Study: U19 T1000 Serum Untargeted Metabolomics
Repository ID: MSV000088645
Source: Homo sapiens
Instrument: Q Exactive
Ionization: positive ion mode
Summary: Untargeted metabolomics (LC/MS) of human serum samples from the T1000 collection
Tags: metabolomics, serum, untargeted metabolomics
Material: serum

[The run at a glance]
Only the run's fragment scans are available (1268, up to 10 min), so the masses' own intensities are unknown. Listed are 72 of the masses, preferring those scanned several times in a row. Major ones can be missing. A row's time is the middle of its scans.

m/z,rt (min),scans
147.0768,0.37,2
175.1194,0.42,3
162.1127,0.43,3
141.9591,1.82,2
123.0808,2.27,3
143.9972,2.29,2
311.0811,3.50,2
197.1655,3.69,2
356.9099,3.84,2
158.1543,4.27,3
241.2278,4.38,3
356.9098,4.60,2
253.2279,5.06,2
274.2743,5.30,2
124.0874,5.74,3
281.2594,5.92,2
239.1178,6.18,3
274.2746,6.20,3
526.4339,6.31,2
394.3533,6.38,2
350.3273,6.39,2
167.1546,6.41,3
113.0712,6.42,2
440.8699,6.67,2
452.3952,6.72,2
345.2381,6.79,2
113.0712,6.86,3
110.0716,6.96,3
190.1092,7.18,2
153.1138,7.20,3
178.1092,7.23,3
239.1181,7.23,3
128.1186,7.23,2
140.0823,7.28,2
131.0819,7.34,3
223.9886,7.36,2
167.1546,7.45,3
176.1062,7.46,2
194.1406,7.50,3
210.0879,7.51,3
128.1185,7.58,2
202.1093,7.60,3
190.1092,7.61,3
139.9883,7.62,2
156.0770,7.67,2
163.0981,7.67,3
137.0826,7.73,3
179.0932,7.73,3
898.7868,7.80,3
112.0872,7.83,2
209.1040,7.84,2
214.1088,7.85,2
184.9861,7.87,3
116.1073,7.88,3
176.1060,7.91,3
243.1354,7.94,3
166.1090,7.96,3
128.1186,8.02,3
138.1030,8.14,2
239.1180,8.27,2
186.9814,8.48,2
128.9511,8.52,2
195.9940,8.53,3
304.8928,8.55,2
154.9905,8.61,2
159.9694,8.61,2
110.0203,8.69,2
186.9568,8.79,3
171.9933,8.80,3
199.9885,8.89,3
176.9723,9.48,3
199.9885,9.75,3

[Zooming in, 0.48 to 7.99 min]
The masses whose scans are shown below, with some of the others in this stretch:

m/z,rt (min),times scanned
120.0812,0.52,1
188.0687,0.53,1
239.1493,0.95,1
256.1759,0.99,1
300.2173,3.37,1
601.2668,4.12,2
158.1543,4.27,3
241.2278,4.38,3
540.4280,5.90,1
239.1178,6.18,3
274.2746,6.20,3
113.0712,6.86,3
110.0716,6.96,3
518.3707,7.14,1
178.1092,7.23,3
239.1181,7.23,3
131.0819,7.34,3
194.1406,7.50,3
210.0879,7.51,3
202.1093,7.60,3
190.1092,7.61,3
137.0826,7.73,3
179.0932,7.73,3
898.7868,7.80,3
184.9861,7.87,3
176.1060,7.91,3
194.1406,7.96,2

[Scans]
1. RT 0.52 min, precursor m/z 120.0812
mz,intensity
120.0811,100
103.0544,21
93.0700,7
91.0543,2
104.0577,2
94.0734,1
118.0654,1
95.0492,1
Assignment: The ion is C8H10N+. Estimated probability 1.00.
Peak formulas, by exact mass: 91.0543 C7H7+ (CH3N lost); 93.0700 C7H9+ (HCN lost); 103.0544 C8H7+ (NH3 lost); 120.0811 C8H10N+ (precursor)

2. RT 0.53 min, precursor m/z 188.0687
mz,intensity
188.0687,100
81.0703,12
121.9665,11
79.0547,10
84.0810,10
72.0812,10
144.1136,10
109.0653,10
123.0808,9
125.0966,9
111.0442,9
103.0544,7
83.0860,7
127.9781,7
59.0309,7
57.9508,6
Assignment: The ion is C9H11NNaO2+. Another ion of the same compound would help confirm this. Estimated probability 0.91.
Peak formulas, by exact mass: 79.0547 C6H7+; 81.0703 C6H9+; 83.0860 C6H11+; 84.0810 C5H10N+; 103.0544 C8H7+ (CH4NNaO2 lost); 109.0653 C7H9O+ (C2H2NNaO lost); 111.0442 C6H7O2+ (C3H4NNa lost); 123.0808 C8H11O+ (CNNaO lost); 188.0687 C9H11NNaO2+ (precursor)

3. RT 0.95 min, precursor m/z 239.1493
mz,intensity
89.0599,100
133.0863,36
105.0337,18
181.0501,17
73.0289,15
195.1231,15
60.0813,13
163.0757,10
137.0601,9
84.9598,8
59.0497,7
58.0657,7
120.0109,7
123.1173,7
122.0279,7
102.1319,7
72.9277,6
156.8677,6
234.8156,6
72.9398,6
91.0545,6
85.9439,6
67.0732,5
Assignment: [M+H]+ of C10H22O6, probably pentaethylene glycol, OCCOCCOCCOCCOCCO. Estimated probability 0.80.
Structure candidates for C10H22O6 [M+H]+, most likely first: pentaethylene glycol, OCCOCCOCCOCCOCCO: 0.80; other: 0.20
Peak formulas, by exact mass: 59.0497 C3H7O+; 73.0289 C3H5O2+; 89.0599 C4H9O2+ from *CCOCCO; 91.0545 C7H7+; 105.0337 C7H5O+; 123.1173 C9H15+; 133.0863 C6H13O3+ from *CCOCCOCCO; 137.0601 C8H9O2+; 195.1231 C8H19O5+ (C2H4O lost)

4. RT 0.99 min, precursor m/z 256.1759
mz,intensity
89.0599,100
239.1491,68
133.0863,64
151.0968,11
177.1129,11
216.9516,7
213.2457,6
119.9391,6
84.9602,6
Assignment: Appears at about the same time as scan 3, and together they fit one molecule, C10H22O6, as [M+H]+ there and [M+NH4]+ here. pentaethylene glycol, OCCOCCOCCOCCOCCO; C10H22O6, [M+NH4]+. No standard was run. Estimated probability 0.91.
Structure candidates for C10H22O6 [M+NH4]+, most likely first: pentaethylene glycol, OCCOCCOCCOCCOCCO: 0.91; other: 0.09
Peak formulas, by exact mass: 89.0599 C4H9O2+ from *CCOCCO; 133.0863 C6H13O3+ from *CCOCCOCCO; 151.0968 C6H15O4+ from *OCCOCCOCCO; 177.1129 C8H17O4+ from *CCOCCOCCOCCO; 239.1491 C10H23O6+ (NH3 lost)

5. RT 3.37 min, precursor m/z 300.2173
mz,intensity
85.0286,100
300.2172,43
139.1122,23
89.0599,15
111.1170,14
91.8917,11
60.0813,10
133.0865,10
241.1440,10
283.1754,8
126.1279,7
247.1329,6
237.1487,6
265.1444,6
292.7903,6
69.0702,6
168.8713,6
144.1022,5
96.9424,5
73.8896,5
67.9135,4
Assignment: Fragments are those of a acylcarnitine. Mass fits CAR 9:1, C16H29NO4, as [M+H]+. The chain is known only by its carbons and double bonds.
Peak formulas, by exact mass: 60.0813 C3H10N+; 69.0702 C5H9+; 85.0286 C4H5O2+; 111.1170 C8H15+; 126.1279 C8H16N+; 139.1122 C9H15O+; 144.1022 C7H14NO2+; 237.1487 C14H21O3+; 241.1440 C13H21O4+ (C3H9N lost); 300.2172 C16H30NO4+ (precursor)

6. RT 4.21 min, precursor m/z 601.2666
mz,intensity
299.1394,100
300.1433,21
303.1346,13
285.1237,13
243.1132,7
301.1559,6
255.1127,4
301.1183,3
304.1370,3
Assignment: The ion is C33H37N4O7+. Estimated probability 0.95.
Peak formulas, by exact mass: 243.1132 C14H15N2O2+; 285.1237 C16H17N2O3+; 299.1394 C17H19N2O3+; 301.1559 C17H21N2O3+; 303.1346 C16H19N2O4+

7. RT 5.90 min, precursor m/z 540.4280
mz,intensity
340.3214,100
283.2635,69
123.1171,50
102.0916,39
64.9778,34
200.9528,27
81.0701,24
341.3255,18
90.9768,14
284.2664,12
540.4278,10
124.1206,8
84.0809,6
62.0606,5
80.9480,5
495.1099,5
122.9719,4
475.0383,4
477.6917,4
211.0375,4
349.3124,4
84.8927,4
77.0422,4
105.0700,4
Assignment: C31H58NO6+; most likely C31H57NO6 as [M+H]+. No structure assigned. Estimated probability 0.91.
Structure candidates for C31H57NO6 [M+H]+, most likely first: CCCCCCCCCCCCCCCC(=O)OCCN1C(C)(C)CC(OC(=O)CCC(=O)O)CC1(C)C (in silico): 0.23; other: 0.77
Peak formulas, by exact mass: 62.0606 C2H8NO+; 81.0701 C6H9+; 84.0809 C5H10N+; 102.0916 C5H12NO+; 123.1171 C9H15+; 283.2635 C18H35O2+; 340.3214 C21H42NO2+; 540.4278 C31H58NO6+ (precursor)

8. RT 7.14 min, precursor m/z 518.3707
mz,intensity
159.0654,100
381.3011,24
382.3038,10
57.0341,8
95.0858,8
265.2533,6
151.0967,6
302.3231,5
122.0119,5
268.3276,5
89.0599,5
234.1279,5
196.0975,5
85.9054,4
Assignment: C27H52NO8+; most likely C27H48O8 as [M+NH4]+. No structure assigned. Estimated probability 0.95.
Structure candidates for C27H48O8 [M+NH4]+, most likely first: 2,3-diacetyloxypropyl 12-acetyloxyoctadecanoate, CCCCCCC(CCCCCCCCCCC(=O)OCC(COC(C)=O)OC(C)=O)OC(C)=O: 0.45; 1,3-diacetyloxypropan-2-yl 12-acetyloxyoctadecanoate, CCCCCCC(CCCCCCCCCCC(=O)OC(COC(C)=O)COC(C)=O)OC(C)=O: 0.07; CCCCCCCC(CCCCCCCCCC(=O)OCC(COC(C)=O)OC(C)=O)OC(C)=O: 0.06; 2,3-diacetyloxypropyl 9-acetyloxyoctadecanoate, CCCCCCCCCC(CCCCCCCC(=O)OCC(COC(C)=O)OC(C)=O)OC(C)=O: 0.04; 1,3-diacetyloxypropan-2-yl 10-acetyloxyoctadecanoate, CCCCCCCCC(CCCCCCCCC(=O)OC(COC(C)=O)COC(C)=O)OC(C)=O: 0.03; other: 0.35
Peak formulas, by exact mass: 57.0341 C3H5O+; 95.0858 C7H11+; 151.0967 C6H15O4+; 159.0654 C7H11O4+; 196.0975 C10H14NO3+; 234.1279 C17H16N+; 265.2533 C18H33O+; 381.3011 C23H41O4+

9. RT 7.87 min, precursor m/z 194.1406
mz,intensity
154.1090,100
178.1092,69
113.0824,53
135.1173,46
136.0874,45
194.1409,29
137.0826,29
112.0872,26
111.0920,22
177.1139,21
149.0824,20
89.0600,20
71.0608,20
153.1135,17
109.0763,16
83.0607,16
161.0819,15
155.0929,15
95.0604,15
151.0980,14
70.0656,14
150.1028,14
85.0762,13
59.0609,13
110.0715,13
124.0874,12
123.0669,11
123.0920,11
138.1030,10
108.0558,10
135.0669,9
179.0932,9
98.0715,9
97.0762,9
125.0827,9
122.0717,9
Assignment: Ion formula probably C9H16N5+. Estimated probability 0.57.
Peak formulas, by exact mass: 59.0609 C2H7N2+; 70.0656 C4H8N+; 71.0608 C3H7N2+; 83.0607 C4H7N2+; 85.0762 C4H9N2+; 95.0604 C5H7N2+ (C4H9N3 lost); 97.0762 C5H9N2+ (C4H7N3 lost); 98.0715 C4H8N3+ (C5H8N2 lost); 108.0558 C5H6N3+ (C4H10N2 lost); 109.0763 C6H9N2+ (C3H7N3 lost); 110.0715 C5H8N3+ (C4H8N2 lost); 111.0920 C6H11N2+ (C3H5N3 lost); 112.0872 C5H10N3+ (C4H6N2 lost); 113.0824 C4H9N4+ (C5H7N lost); 122.0717 C6H8N3+ (C3H8N2 lost); 123.0669 C5H7N4+ (C4H9N lost); 123.0920 C7H11N2+ (C2H5N3 lost); 124.0874 C6H10N3+ (C3H6N2 lost); 125.0827 C5H9N4+ (C4H7N lost); 135.0669 C6H7N4+ (C3H9N lost); 136.0874 C7H10N3+ (C2H6N2 lost); 137.0826 C6H9N4+ (C3H7N lost); 138.1030 C7H12N3+ (C2H4N2 lost); 149.0824 C7H9N4+ (C2H7N lost); 150.1028 C8H12N3+ (CH4N2 lost); 151.0980 C7H11N4+ (C2H5N lost); 153.1135 C7H13N4+ (C2H3N lost); 154.1090 C6H12N5+ (C3H4 lost); 178.1092 C8H12N5+ (CH4 lost); 194.1409 C9H16N5+ (precursor)

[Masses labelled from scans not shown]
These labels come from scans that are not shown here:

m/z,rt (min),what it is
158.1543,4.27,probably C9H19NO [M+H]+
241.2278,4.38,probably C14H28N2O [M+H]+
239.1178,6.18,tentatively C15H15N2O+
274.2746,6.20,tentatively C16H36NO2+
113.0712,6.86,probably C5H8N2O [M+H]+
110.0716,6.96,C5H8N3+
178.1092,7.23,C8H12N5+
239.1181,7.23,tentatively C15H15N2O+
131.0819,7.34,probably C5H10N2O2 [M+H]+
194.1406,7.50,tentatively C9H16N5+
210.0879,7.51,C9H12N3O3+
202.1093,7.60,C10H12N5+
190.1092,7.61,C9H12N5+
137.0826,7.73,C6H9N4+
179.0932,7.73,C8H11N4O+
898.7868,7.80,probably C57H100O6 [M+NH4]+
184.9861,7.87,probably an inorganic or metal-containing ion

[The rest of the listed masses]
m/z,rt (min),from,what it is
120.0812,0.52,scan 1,C8H10N+
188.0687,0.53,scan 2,probably C9H11NNaO2+
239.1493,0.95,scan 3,"likely pentaethylene glycol, C10H22O6 [M+H]+, usually a lab contaminant"
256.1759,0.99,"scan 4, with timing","probably [M+NH4]+ of the molecule that gives 239.1493 (likely pentaethylene glycol), usually a lab contaminant"
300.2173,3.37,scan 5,"CAR 9:1, C16H29NO4 [M+H]+"
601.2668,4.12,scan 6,C33H37N4O7+
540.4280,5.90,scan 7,probably C31H57NO6 [M+H]+
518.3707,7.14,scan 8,probably C27H48O8 [M+NH4]+
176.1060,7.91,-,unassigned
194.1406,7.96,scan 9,tentatively C9H16N5+

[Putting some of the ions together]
- At 0.95 min, 2 masses probably come from one molecule, likely pentaethylene glycol (C10H22O6), usually a lab contaminant: 239.1493 [M+H]+ and 256.1759 [M+NH4]+.